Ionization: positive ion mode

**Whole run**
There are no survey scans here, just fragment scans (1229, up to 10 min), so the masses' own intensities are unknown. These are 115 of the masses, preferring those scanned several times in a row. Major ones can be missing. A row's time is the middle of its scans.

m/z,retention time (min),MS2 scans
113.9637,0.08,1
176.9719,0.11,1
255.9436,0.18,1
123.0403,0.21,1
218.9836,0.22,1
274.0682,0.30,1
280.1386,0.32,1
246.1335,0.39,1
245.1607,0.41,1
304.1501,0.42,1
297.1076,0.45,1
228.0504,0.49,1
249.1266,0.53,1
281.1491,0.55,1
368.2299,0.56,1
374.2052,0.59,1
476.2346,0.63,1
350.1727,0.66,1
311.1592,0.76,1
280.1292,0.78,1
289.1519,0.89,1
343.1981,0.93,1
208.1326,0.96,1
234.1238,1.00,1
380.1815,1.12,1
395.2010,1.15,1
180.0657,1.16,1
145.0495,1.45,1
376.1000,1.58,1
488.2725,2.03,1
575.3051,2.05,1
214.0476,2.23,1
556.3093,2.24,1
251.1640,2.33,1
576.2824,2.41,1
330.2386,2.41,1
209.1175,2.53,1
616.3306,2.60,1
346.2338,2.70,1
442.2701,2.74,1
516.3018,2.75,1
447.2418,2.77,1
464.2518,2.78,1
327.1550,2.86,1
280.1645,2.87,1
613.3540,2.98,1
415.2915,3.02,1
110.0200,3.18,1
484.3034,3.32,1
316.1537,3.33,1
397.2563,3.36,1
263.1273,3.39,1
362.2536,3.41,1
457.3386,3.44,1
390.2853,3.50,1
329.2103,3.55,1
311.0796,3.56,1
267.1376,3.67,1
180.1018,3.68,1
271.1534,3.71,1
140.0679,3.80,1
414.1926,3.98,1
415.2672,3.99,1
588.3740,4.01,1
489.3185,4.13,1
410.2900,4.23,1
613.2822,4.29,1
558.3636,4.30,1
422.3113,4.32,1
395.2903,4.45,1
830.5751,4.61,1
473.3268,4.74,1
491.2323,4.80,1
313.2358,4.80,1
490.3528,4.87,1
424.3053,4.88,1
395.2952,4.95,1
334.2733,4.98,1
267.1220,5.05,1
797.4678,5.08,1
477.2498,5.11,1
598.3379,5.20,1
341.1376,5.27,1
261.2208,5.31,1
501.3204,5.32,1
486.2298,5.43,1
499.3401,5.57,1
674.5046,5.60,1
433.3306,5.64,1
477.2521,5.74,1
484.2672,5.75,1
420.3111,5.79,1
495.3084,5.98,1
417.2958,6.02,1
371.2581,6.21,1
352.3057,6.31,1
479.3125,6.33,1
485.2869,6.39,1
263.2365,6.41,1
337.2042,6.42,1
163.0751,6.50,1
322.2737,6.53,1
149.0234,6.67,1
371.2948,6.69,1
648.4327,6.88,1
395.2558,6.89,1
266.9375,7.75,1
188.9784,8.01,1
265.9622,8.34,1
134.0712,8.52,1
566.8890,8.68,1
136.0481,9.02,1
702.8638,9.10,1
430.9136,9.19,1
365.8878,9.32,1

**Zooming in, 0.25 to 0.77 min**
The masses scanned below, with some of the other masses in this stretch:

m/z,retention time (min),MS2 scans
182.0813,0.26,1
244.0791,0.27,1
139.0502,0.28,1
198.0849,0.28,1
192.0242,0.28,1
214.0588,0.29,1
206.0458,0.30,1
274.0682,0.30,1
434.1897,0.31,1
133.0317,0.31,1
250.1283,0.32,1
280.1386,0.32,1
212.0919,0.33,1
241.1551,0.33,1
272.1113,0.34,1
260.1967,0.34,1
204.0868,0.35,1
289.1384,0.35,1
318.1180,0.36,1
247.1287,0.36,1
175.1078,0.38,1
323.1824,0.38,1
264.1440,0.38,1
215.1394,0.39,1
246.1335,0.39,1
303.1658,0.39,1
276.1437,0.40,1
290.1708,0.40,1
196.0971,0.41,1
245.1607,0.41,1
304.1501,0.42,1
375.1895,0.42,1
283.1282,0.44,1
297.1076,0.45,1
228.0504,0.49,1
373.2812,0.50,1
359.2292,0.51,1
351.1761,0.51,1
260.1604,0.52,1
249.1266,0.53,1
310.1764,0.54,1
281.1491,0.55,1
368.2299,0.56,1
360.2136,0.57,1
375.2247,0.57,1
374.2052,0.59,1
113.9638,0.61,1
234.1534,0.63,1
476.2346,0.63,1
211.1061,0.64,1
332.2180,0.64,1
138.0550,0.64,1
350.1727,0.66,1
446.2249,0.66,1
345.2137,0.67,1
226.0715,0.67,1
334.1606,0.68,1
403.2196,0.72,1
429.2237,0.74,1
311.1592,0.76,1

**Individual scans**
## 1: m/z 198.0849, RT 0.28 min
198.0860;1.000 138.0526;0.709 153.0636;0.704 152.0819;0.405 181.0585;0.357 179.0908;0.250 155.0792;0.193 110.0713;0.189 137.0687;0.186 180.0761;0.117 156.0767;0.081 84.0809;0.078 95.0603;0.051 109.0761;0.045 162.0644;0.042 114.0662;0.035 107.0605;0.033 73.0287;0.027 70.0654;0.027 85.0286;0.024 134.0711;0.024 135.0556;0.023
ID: Tentatively Citrulline, NC(=O)NCCCC(N)C(=O)O (C6H13N3O3, [M+Na]+). A better scan would help confirm this. Estimated probability 0.55.
Candidates for C6H13N3O3 [M+Na]+, with the chance of each:
Citrulline, NC(=O)NCCCC(N)C(=O)O (55%)
not listed (45%)
Peaks:
84.0809: C5H10N+
95.0603: C5H7N2+
107.0605: C6H7N2+
109.0761: C6H9N2+
110.0713: C5H8N3+
114.0662: C4H8N3O+ (C2H5NaO2 lost)
137.0687: C5H10N2NaO+ (CH3NO2 lost)
138.0526: C5H9NNaO2+ (CH4N2O lost)
153.0636: C5H10N2NaO2+ (CH3NO lost)
155.0792: C5H12N2NaO2+ (HNCO lost)
156.0767: C6H10N3O2+
181.0585: C6H10N2NaO3+ (NH3 lost)
198.0860: precursor

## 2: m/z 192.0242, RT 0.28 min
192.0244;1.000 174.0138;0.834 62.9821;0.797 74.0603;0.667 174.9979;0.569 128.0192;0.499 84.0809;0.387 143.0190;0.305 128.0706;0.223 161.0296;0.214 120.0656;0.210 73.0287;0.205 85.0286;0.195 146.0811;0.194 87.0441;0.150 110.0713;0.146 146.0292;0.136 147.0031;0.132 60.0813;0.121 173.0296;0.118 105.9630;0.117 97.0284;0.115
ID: Precursor loses NH3 to 174.9979, H2O to 174.0138, CH3NO to 147.0031, C5H7NO3 to 62.9821. No formula scored well. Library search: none.

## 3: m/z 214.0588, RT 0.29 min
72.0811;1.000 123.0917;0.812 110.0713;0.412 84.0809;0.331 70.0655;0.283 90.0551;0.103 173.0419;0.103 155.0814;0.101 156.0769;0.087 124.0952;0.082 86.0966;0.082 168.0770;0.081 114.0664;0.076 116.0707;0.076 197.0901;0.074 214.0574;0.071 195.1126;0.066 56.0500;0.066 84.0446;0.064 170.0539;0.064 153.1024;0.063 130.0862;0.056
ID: Appears at about the same time as scan 1, and together they fit one molecule, C6H13N3O3, as [M+Na]+ there and [M+K]+ here. So this ion is probably C6H13KN3O3+.
Candidates for C6H13N3O3 [M+K]+, with the chance of each:
Citrulline, NC(=O)NCCCC(N)C(=O)O (28%)
not listed (72%)
Peaks:
56.0500: C3H6N+
70.0655: C4H8N+
72.0811: C4H10N+
84.0446: C4H6NO+
84.0809: C5H10N+
86.0966: C5H12N+
90.0551: C3H8NO2+
110.0713: C5H8N3+
114.0664: C4H8N3O+ (C2H5KO2 lost)
116.0707: C5H10NO2+ (CH3KN2O lost)
130.0862: C6H12NO2+ (HKN2O lost)
156.0769: C6H10N3O2+
214.0574: precursor

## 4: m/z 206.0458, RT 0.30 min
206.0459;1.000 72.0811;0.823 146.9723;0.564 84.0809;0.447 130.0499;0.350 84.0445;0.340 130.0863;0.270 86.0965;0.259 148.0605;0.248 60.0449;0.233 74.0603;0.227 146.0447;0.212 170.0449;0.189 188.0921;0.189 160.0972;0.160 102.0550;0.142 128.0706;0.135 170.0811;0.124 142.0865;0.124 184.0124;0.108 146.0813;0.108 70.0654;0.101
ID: Tentative composition C5H13NNaO4S+. The call may need more than this one scan. Estimated probability 0.67.
Candidates, with the chance of each:
choline sulfate, C[N+](C)(C)CCOS(=O)(=O)[O-] as [M+Na]+ (36%)
(2-hydroxy-2-sulfoethyl)-trimethylazanium, C[N+](C)(C)CC(O)S(=O)(=O)O as [M+Na]+ (3%)
not listed (61%)
Peaks:
60.0449: C2H6NO+
70.0654: C4H8N+
72.0811: C4H10N+
74.0603: C3H8NO+
84.0445: C4H6NO+
84.0809: C5H10N+
86.0965: C5H12N+
102.0550: C4H8NO2+
130.0499: C5H8NO3+
146.9723: C2H4NaO4S+ (C3H9N lost)
148.0605: C5H10NO4+
206.0459: precursor

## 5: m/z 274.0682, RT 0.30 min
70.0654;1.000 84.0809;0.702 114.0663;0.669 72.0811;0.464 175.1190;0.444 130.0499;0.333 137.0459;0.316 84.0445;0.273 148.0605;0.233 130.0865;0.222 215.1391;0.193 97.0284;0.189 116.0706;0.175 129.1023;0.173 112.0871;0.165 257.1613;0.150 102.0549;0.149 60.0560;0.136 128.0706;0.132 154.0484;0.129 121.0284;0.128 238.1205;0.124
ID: Fragments with one fitting formula: 137.0459 C5H5N4O+, 130.0865 C6H12NO2+, 130.0499 C5H8NO3+, 129.1023 C6H13N2O+, 128.0706 C6H10NO2+, 116.0706 C5H10NO2+, 114.0663 C4H8N3O+, 112.0871 C5H10N3+, 102.0549 C4H8NO2+, 97.0284 C5H5O2+, 84.0809 C5H10N+, 84.0445 C4H6NO+, 72.0811 C4H10N+, 70.0654 C4H8N+. No formula scored well. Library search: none.

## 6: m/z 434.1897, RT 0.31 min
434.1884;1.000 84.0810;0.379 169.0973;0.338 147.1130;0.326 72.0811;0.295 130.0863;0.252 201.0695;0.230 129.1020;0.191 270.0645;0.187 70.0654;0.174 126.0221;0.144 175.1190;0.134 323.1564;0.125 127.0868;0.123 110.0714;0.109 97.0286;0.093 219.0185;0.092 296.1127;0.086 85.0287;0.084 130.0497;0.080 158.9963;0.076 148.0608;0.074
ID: C17H32N5O4S2+; most likely C17H31N5O4S2 as [M+H]+. No structure assigned. A better scan would help confirm this. Estimated probability 0.75.
Peaks:
70.0654: C4H8N+
72.0811: C4H10N+
84.0810: C5H10N+
85.0287: C4H5O2+
97.0286: C5H5O2+
110.0714: C5H8N3+
126.0221: C2H8NO3S+
127.0868: C6H11N2O+
129.1020: C6H13N2O+
130.0497: C5H8NO3+
130.0863: C6H12NO2+
147.1130: C6H15N2O2+
148.0608: C5H10NO4+
169.0973: C8H13N2O2+
175.1190: C6H15N4O2+
270.0645: C9H12N5O3S+
323.1564: C12H27N4O2S2+
434.1884: precursor

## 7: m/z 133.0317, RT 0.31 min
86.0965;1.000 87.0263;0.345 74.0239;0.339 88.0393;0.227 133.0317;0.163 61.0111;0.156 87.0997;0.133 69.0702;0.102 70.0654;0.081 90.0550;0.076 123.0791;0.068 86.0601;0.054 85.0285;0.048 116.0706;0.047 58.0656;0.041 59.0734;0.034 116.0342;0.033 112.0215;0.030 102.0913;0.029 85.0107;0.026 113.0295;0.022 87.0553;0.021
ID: Precursor loses CH2O2 to 87.0263. Fragments with one fitting formula: 69.0702 C5H9+. No formula scored well. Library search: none.

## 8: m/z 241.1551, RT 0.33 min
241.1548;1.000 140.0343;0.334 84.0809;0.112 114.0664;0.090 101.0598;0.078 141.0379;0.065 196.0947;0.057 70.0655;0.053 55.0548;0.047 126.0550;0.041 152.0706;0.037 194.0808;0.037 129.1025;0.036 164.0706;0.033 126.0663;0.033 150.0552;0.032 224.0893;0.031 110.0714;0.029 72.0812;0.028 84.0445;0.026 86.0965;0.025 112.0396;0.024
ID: Tentative composition C12H21N2O3+. Estimated probability 0.79.
Peaks:
55.0548: C4H7+
70.0655: C4H8N+
72.0812: C4H10N+
84.0445: C4H6NO+
84.0809: C5H10N+
86.0965: C5H12N+
101.0598: C5H9O2+
112.0396: C5H6NO2+
126.0550: C6H8NO2+
129.1025: C6H13N2O+
140.0343: C6H6NO3+
152.0706: C8H10NO2+ (C4H11NO lost)
164.0706: C9H10NO2+
241.1548: precursor

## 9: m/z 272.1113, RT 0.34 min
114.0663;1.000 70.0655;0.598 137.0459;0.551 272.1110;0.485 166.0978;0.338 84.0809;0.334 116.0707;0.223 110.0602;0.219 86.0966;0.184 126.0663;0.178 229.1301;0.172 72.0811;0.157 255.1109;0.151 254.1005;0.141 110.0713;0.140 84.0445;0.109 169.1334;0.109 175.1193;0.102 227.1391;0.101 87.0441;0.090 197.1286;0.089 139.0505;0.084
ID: Tentative composition C10H19NNaO6+. This ion alone may not settle the call.

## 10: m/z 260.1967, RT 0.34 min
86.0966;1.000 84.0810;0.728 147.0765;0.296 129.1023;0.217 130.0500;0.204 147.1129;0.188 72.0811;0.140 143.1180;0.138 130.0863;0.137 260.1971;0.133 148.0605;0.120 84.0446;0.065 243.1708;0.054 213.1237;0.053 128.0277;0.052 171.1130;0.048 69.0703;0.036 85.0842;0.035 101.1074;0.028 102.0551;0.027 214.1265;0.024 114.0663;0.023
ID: C12H26N3O3+; most likely C12H25N3O3 as [M+H]+. No structure assigned. Estimated probability 0.96. Class: Carboxylic acids and derivatives.
Candidates for C12H25N3O3 [M+H]+, with the chance of each:
Lysyl-Isoleucine, CCC(C)C(NC(=O)C(N)CCCCN)C(=O)O (9%)
isoleucyl-lysine, CCC(C)C(N)C(=O)NC(CCCCN)C(=O)O (5%)
H-Lys-Leu-OH, CC(C)CC(NC(=O)C(N)CCCCN)C(=O)O (5%)
6-amino-2-(2-aminohexanoylamino)hexanoic acid, CCCCC(N)C(=O)NC(CCCCN)C(=O)O (3%)
not listed (78%)
Peaks:
72.0811: C4H10N+
84.0446: C4H6NO+
84.0810: C5H10N+
86.0966: C5H12N+
129.1023: C6H13N2O+
130.0500: C5H8NO3+
130.0863: C6H12NO2+
143.1180: C7H15N2O+
147.0765: C5H11N2O3+
147.1129: C6H15N2O2+
171.1130: C8H15N2O2+ (C4H11NO lost)
243.1708: C12H23N2O3+ (NH3 lost)
260.1971: precursor

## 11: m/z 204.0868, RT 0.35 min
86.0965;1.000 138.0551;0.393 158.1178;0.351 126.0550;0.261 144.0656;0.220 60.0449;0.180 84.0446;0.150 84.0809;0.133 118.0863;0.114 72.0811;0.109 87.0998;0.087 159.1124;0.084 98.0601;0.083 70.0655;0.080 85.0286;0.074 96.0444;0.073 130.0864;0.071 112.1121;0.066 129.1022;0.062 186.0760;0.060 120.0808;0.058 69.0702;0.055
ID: Composition C8H14NO5+; not identified further. A better scan would help confirm this. Estimated probability 0.98.
Candidates, with the chance of each:
N-acetylglucosamine, CC(=O)NC1C(O)OC(CO)C(O)C1O as [M+H-H2O]+ (10%)
2-(propanoylamino)pentanedioic acid, CCC(=O)NC(CCC(=O)O)C(=O)O as [M+H]+ (5%)
not listed (85%)
Peaks:
60.0449: C2H6NO+
69.0702: C5H9+
70.0655: C4H8N+
72.0811: C4H10N+
84.0446: C4H6NO+
84.0809: C5H10N+
85.0286: C4H5O2+
86.0965: C5H12N+
96.0444: C5H6NO+
98.0601: C5H8NO+
118.0863: C5H12NO2+ (C3H2O3 lost)
126.0550: C6H8NO2+ (C2H6O3 lost)
130.0864: C6H12NO2+ (C2H2O3 lost)
138.0551: C7H8NO2+
144.0656: C6H10NO3+ (C2H4O2 lost)
186.0760: C8H12NO4+ (H2O lost)

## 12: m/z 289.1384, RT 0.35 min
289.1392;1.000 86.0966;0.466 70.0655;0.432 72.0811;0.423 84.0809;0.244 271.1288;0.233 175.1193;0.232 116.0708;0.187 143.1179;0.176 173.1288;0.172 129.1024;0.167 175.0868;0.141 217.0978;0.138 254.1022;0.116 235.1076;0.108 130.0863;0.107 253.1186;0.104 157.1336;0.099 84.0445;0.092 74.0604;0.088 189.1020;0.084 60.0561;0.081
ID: Tentative composition C12H21N2O6+. A better scan would help confirm this. Estimated probability 0.74.
Peaks:
70.0655: C4H8N+
72.0811: C4H10N+
74.0604: C3H8NO+
84.0445: C4H6NO+
84.0809: C5H10N+
86.0966: C5H12N+
116.0708: C5H10NO2+
129.1024: C6H13N2O+
130.0863: C6H12NO2+
143.1179: C7H15N2O+
157.1336: C8H17N2O+
173.1288: C8H17N2O2+
175.0868: C10H11N2O+
189.1020: C11H13N2O+
217.0978: C12H13N2O2+
235.1076: C12H15N2O3+ (3 H2O lost)
253.1186: C12H17N2O4+ (2 H2O lost)
254.1022: C12H16NO5+ (H2O + NH3 lost)
271.1288: C12H19N2O5+ (H2O lost)
289.1392: precursor

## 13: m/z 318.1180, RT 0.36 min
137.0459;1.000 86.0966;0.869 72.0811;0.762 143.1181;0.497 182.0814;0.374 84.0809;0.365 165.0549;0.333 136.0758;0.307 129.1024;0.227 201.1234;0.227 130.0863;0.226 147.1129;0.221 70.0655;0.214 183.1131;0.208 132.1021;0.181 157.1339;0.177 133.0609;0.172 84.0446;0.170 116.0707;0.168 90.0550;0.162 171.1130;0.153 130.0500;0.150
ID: Fragments with one fitting formula: 171.1130 C8H15N2O2+, 147.1129 C6H15N2O2+, 143.1181 C7H15N2O+, 137.0459 C5H5N4O+, 136.0758 C8H10NO+, 132.1021 C6H14NO2+, 130.0863 C6H12NO2+, 130.0500 C5H8NO3+, 129.1024 C6H13N2O+, 116.0707 C5H10NO2+, 90.0550 C3H8NO2+, 86.0966 C5H12N+, 84.0809 C5H10N+, 84.0446 C4H6NO+, 72.0811 C4H10N+, 70.0655 C4H8N+. No formula scored well. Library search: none.

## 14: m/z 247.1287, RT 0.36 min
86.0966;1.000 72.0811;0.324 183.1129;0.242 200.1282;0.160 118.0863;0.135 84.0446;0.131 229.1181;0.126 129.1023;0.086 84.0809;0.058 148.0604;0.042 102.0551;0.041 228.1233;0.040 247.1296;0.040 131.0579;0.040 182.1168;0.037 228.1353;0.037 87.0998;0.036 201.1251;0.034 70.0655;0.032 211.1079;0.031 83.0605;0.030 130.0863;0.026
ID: C10H19N2O5+; most likely C10H18N2O5 as [M+H]+. No structure assigned. Estimated probability 0.98. Class: Carboxylic acids and derivatives.
Candidates for C10H18N2O5 [M+H]+, with the chance of each:
Ile-Asp, CCC(C)C(N)C(=O)NC(CC(=O)O)C(=O)O (13%)
Leu-Asp, CC(C)CC(N)C(=O)NC(CC(=O)O)C(=O)O (11%)
Asp-Ile, CCC(C)C(NC(=O)C(N)CC(=O)O)C(=O)O (7%)
not listed (69%)
Peaks:
72.0811: C4H10N+
84.0446: C4H6NO+
84.0809: C5H10N+
86.0966: C5H12N+
102.0551: C4H8NO2+
118.0863: C5H12NO2+
129.1023: C6H13N2O+
148.0604: C5H10NO4+ (C5H9NO lost)
183.1129: C9H15N2O2+ (CH2O2 + H2O lost)
229.1181: C10H17N2O4+ (H2O lost)
247.1296: precursor

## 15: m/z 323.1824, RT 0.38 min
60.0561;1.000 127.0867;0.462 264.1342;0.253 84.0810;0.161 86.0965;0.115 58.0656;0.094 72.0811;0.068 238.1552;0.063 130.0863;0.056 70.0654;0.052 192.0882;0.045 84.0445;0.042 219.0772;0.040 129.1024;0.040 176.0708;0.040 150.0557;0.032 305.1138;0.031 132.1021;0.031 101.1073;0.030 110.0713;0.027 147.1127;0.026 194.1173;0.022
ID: Tentative composition C14H23N6O3+. Estimated probability 0.58.
Peaks:
58.0656: C3H8N+
70.0654: C4H8N+
72.0811: C4H10N+
84.0445: C4H6NO+
84.0810: C5H10N+
86.0965: C5H12N+
127.0867: C6H11N2O+
130.0863: C6H12NO2+
192.0882: C8H10N5O+
219.0772: C11H11N2O3+
238.1552: C12H20N3O2+ (C2H3N3O lost)
264.1342: C13H18N3O3+ (CH5N3 lost)

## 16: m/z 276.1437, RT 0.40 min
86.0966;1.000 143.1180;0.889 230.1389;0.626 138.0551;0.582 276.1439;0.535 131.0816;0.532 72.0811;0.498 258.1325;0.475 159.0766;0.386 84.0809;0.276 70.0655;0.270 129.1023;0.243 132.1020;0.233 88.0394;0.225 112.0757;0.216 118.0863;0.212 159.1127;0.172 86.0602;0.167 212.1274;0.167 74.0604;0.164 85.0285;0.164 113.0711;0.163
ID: Composition C12H22NO6+; not identified further. A better scan would help confirm this. Estimated probability 0.97.
Candidates for C12H23NO7 [M+H-H2O]+, with the chance of each:
CC(C)CC(NC(C=O)C(O)C(O)C(O)CO)C(=O)O (23%)
CC(C)CC(NCC(=O)C(O)C(O)C(O)CO)C(=O)O (5%)
not listed (72%)
Peaks:
70.0655: C4H8N+
72.0811: C4H10N+
74.0604: C3H8NO+
84.0809: C5H10N+
85.0285: C4H5O2+
86.0602: C4H8NO+
86.0966: C5H12N+
88.0394: C3H6NO2+
112.0757: C6H10NO+
118.0863: C5H12NO2+
132.1020: C6H14NO2+
138.0551: C7H8NO2+
212.1274: C11H18NO3+ (CH2O2 + H2O lost)
230.1389: C11H20NO4+ (CH2O2 lost)
258.1325: C12H20NO5+ (H2O lost)
276.1439: precursor

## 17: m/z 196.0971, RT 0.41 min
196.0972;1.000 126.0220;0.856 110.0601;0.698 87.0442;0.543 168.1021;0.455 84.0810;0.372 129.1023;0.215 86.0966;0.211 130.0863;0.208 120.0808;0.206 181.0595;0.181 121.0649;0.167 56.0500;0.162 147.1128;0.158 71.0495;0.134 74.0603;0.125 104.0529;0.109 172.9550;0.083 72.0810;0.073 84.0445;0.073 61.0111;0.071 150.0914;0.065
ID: C10H14NO3+; most likely C10H13NO3 as [M+H]+. No structure assigned. Estimated probability 0.84.
Peaks:
56.0500: C3H6N+
71.0495: C4H7O+
72.0810: C4H10N+
74.0603: C3H8NO+
84.0445: C4H6NO+
84.0810: C5H10N+
87.0442: C4H7O2+
110.0601: C6H8NO+ (C4H6O2 lost)
120.0808: C8H10N+ (C2H4O3 lost)
121.0649: C8H9O+ (C2H5NO2 lost)
130.0863: C6H12NO2+ (C4H2O lost)
150.0914: C9H12NO+ (CH2O2 lost)
168.1021: C9H14NO2+ (CO lost)
196.0972: precursor

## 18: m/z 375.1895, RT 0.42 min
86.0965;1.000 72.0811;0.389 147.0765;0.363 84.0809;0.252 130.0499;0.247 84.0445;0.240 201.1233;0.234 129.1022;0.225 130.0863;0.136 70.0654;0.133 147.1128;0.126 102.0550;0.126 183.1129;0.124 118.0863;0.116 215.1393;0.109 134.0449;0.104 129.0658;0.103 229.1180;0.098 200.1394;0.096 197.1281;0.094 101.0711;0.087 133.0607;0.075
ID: [M+H]+ of C15H26N4O7; a weak lead is Leu-Asp-Gln, CC(C)CC(N)C(=O)NC(CC(=O)O)C(=O)NC(CCC(N)=O)C(=O)O or something close to it. Estimated probability 0.52. Class: Polypeptides.
Candidates for C15H26N4O7 [M+H]+, with the chance of each:
Leu-Asp-Gln, CC(C)CC(N)C(=O)NC(CC(=O)O)C(=O)NC(CCC(N)=O)C(=O)O (16%)
not listed (84%)
Peaks:
70.0654: C4H8N+
72.0811: C4H10N+
84.0445: C4H6NO+
84.0809: C5H10N+
86.0965: C5H12N+
101.0711: C4H9N2O+
102.0550: C4H8NO2+
118.0863: C5H12NO2+
129.0658: C5H9N2O2+
129.1022: C6H13N2O+
130.0499: C5H8NO3+
130.0863: C6H12NO2+
133.0607: C4H9N2O3+
134.0449: C4H8NO4+
147.0765: C5H11N2O3+
147.1128: C6H15N2O2+
183.1129: C9H15N2O2+
197.1281: C10H17N2O2+
200.1394: C9H18N3O2+
201.1233: C9H17N2O3+
215.1393: C10H19N2O3+
229.1180: C10H17N2O4+

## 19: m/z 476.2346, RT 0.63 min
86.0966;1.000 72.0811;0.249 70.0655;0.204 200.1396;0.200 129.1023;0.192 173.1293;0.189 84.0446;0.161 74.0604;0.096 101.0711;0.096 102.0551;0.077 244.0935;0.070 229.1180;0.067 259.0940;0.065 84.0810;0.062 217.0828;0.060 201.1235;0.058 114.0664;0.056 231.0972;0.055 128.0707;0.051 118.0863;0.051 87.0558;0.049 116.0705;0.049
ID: C19H34N5O9+; most likely C19H33N5O9 as [M+H]+. No structure assigned. A better scan would help confirm this. Estimated probability 0.81.
Peaks:
70.0655: C4H8N+
72.0811: C4H10N+
74.0604: C3H8NO+
84.0446: C4H6NO+
84.0810: C5H10N+
86.0966: C5H12N+
87.0558: C3H7N2O+
101.0711: C4H9N2O+
102.0551: C4H8NO2+
114.0664: C4H8N3O+
116.0705: C5H10NO2+
118.0863: C5H12NO2+
128.0707: C6H10NO2+
129.1023: C6H13N2O+
173.1293: C8H17N2O2+
200.1396: C9H18N3O2+
201.1235: C9H17N2O3+
217.0828: C8H13N2O5+
229.1180: C10H17N2O4+
231.0972: C9H15N2O5+
244.0935: C9H14N3O5+

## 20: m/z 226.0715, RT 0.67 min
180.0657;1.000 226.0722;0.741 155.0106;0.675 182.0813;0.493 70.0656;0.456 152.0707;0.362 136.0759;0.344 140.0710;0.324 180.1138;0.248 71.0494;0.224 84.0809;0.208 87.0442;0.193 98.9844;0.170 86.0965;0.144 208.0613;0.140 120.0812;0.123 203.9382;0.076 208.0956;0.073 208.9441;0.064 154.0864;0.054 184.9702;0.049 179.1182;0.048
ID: C10H12NO5+; most likely C10H11NO5 as [M+H]+. No structure assigned. Estimated probability 0.79.
Peaks:
70.0656: C4H8N+
71.0494: C4H7O+
87.0442: C4H7O2+
120.0812: C8H10N+
136.0759: C8H10NO+ (C2H2O4 lost)
140.0710: C7H10NO2+ (C3H2O3 lost)
152.0707: C8H10NO2+ (C2H2O3 lost)
154.0864: C8H12NO2+ (C2O3 lost)
180.0657: C9H10NO3+ (CH2O2 lost)
182.0813: C9H12NO3+ (CO2 lost)
208.0613: C10H10NO4+ (H2O lost)
226.0722: precursor

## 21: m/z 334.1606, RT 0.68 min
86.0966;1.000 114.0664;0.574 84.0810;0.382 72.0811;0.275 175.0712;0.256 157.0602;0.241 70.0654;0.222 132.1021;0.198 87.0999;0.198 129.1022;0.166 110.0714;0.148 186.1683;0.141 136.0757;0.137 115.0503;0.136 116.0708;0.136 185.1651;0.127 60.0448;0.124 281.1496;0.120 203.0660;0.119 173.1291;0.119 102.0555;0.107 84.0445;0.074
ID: C13H24N3O7+; most likely C13H23N3O7 as [M+H]+. No structure assigned. Estimated probability 0.94. Class: Polypeptides.
Peaks:
60.0448: C2H6NO+
70.0654: C4H8N+
72.0811: C4H10N+
84.0445: C4H6NO+
84.0810: C5H10N+
86.0966: C5H12N+
102.0555: C4H8NO2+
110.0714: C5H8N3+
114.0664: C4H8N3O+
115.0503: C4H7N2O2+
129.1022: C6H13N2O+
132.1021: C6H14NO2+
136.0757: C8H10NO+
157.0602: C6H9N2O3+
173.1291: C8H17N2O2+
175.0712: C6H11N2O4+
185.1651: C10H21N2O+
203.0660: C7H11N2O5+

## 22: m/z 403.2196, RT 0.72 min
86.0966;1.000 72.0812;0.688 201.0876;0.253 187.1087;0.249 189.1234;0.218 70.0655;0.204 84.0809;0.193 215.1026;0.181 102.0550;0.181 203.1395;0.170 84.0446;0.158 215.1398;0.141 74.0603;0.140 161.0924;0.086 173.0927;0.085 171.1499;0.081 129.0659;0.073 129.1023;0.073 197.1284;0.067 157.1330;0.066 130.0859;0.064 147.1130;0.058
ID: C17H31N4O7+; most likely C17H30N4O7 as [M+H]+. No structure assigned. Estimated probability 0.94.
Peaks:
70.0655: C4H8N+
72.0812: C4H10N+
74.0603: C3H8NO+
84.0446: C4H6NO+
84.0809: C5H10N+
86.0966: C5H12N+
102.0550: C4H8NO2+
129.0659: C5H9N2O2+
129.1023: C6H13N2O+
130.0859: C6H12NO2+
147.1130: C6H15N2O2+
157.1330: C8H17N2O+
161.0924: C6H13N2O3+
171.1499: C9H19N2O+
173.0927: C7H13N2O3+
187.1087: C8H15N2O3+
189.1234: C8H17N2O3+
197.1284: C10H17N2O2+
201.0876: C8H13N2O4+
203.1395: C9H19N2O3+
215.1026: C9H15N2O4+
215.1398: C10H19N2O3+

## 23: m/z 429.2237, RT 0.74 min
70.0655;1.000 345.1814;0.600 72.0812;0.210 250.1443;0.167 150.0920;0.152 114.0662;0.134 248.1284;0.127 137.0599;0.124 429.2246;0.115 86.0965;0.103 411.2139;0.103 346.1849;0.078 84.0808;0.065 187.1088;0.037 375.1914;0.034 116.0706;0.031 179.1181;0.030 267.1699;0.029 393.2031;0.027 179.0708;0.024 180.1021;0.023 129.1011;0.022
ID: C20H33N2O8+; most likely C20H32N2O8 as [M+H]+. No structure assigned. Estimated probability 0.91. Class: Phenols.
Candidates for C20H32N2O8 [M+H]+, with the chance of each:
COc1cc(CCC(=O)NCCCCNCC(=O)C(O)C(O)C(O)CO)ccc1O (in silico) (22%)
not listed (78%)
Peaks:
70.0655: C4H8N+
72.0812: C4H10N+
84.0808: C5H10N+
86.0965: C5H12N+
137.0599: C8H9O2+
150.0920: C9H12NO+
248.1284: C14H18NO3+
250.1443: C14H20NO3+
345.1814: C19H25N2O4+
411.2139: C20H31N2O7+ (H2O lost)
429.2246: precursor

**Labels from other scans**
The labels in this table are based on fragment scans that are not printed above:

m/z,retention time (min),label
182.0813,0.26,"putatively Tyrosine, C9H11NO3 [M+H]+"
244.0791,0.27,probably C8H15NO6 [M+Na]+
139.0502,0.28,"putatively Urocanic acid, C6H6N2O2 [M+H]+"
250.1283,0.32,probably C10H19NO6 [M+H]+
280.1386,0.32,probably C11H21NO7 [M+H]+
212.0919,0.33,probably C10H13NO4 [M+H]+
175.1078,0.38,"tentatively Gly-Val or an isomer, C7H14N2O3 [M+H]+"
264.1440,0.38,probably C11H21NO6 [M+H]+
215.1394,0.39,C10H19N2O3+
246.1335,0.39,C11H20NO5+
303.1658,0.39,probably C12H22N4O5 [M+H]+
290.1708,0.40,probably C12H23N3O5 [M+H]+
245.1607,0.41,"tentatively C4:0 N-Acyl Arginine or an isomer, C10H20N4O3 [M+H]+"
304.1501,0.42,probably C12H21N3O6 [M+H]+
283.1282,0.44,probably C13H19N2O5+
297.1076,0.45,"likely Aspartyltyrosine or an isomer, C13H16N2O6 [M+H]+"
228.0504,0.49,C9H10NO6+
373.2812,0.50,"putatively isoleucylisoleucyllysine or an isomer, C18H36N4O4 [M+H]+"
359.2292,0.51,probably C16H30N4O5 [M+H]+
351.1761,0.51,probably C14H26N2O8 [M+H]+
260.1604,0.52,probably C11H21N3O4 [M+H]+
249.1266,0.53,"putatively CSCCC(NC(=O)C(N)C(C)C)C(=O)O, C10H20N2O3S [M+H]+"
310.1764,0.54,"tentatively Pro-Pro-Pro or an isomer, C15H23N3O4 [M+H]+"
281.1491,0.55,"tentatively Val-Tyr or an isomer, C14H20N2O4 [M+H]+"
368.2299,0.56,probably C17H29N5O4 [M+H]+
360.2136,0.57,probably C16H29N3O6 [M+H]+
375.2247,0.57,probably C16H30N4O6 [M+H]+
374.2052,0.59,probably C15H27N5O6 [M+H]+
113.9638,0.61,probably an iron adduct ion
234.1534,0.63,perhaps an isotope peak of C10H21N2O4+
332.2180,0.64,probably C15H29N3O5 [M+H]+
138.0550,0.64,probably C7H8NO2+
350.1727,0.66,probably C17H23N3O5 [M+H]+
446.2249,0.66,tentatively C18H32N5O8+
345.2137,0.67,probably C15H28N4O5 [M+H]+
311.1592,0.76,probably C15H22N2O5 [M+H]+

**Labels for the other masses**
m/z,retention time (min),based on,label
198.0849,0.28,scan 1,"tentatively Citrulline, C6H13N3O3 [M+Na]+"
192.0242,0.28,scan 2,unassigned
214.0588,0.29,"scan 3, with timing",probably [M+K]+ of the molecule that gives 198.0849 (tentatively Citrulline)
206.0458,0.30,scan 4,tentatively C5H13NNaO4S+
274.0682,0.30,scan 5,unassigned
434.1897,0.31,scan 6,probably C17H31N5O4S2 [M+H]+
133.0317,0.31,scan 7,unassigned
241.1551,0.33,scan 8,tentatively C12H21N2O3+
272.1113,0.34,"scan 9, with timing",probably [M+Na]+ of the molecule that gives 250.1283 (C10H19NO6)
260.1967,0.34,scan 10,probably C12H25N3O3 [M+H]+
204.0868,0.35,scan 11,probably C8H14NO5+
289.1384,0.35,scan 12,tentatively C12H21N2O6+
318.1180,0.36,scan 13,unassigned
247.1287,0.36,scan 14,probably C10H18N2O5 [M+H]+
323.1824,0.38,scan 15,tentatively C14H23N6O3+
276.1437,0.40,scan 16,probably C12H22NO6+
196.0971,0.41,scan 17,probably C10H13NO3 [M+H]+
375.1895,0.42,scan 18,"tentatively Leu-Asp-Gln or an isomer, C15H26N4O7 [M+H]+"
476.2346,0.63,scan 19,probably C19H33N5O9 [M+H]+
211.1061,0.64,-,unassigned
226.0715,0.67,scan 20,probably C10H11NO5 [M+H]+
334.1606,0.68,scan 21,probably C13H23N3O7 [M+H]+
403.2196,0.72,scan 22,probably C17H30N4O7 [M+H]+
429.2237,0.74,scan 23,probably C20H32N2O8 [M+H]+

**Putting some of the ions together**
- At 0.28 min, 2 masses probably come from one molecule, tentatively Citrulline (C6H13N3O3): 198.0849 [M+Na]+ and 214.0588 [M+K]+.
- At 0.32 min, 2 masses probably come from one molecule, C10H19NO6: 250.1283 [M+H]+ and 272.1113 [M+Na]+.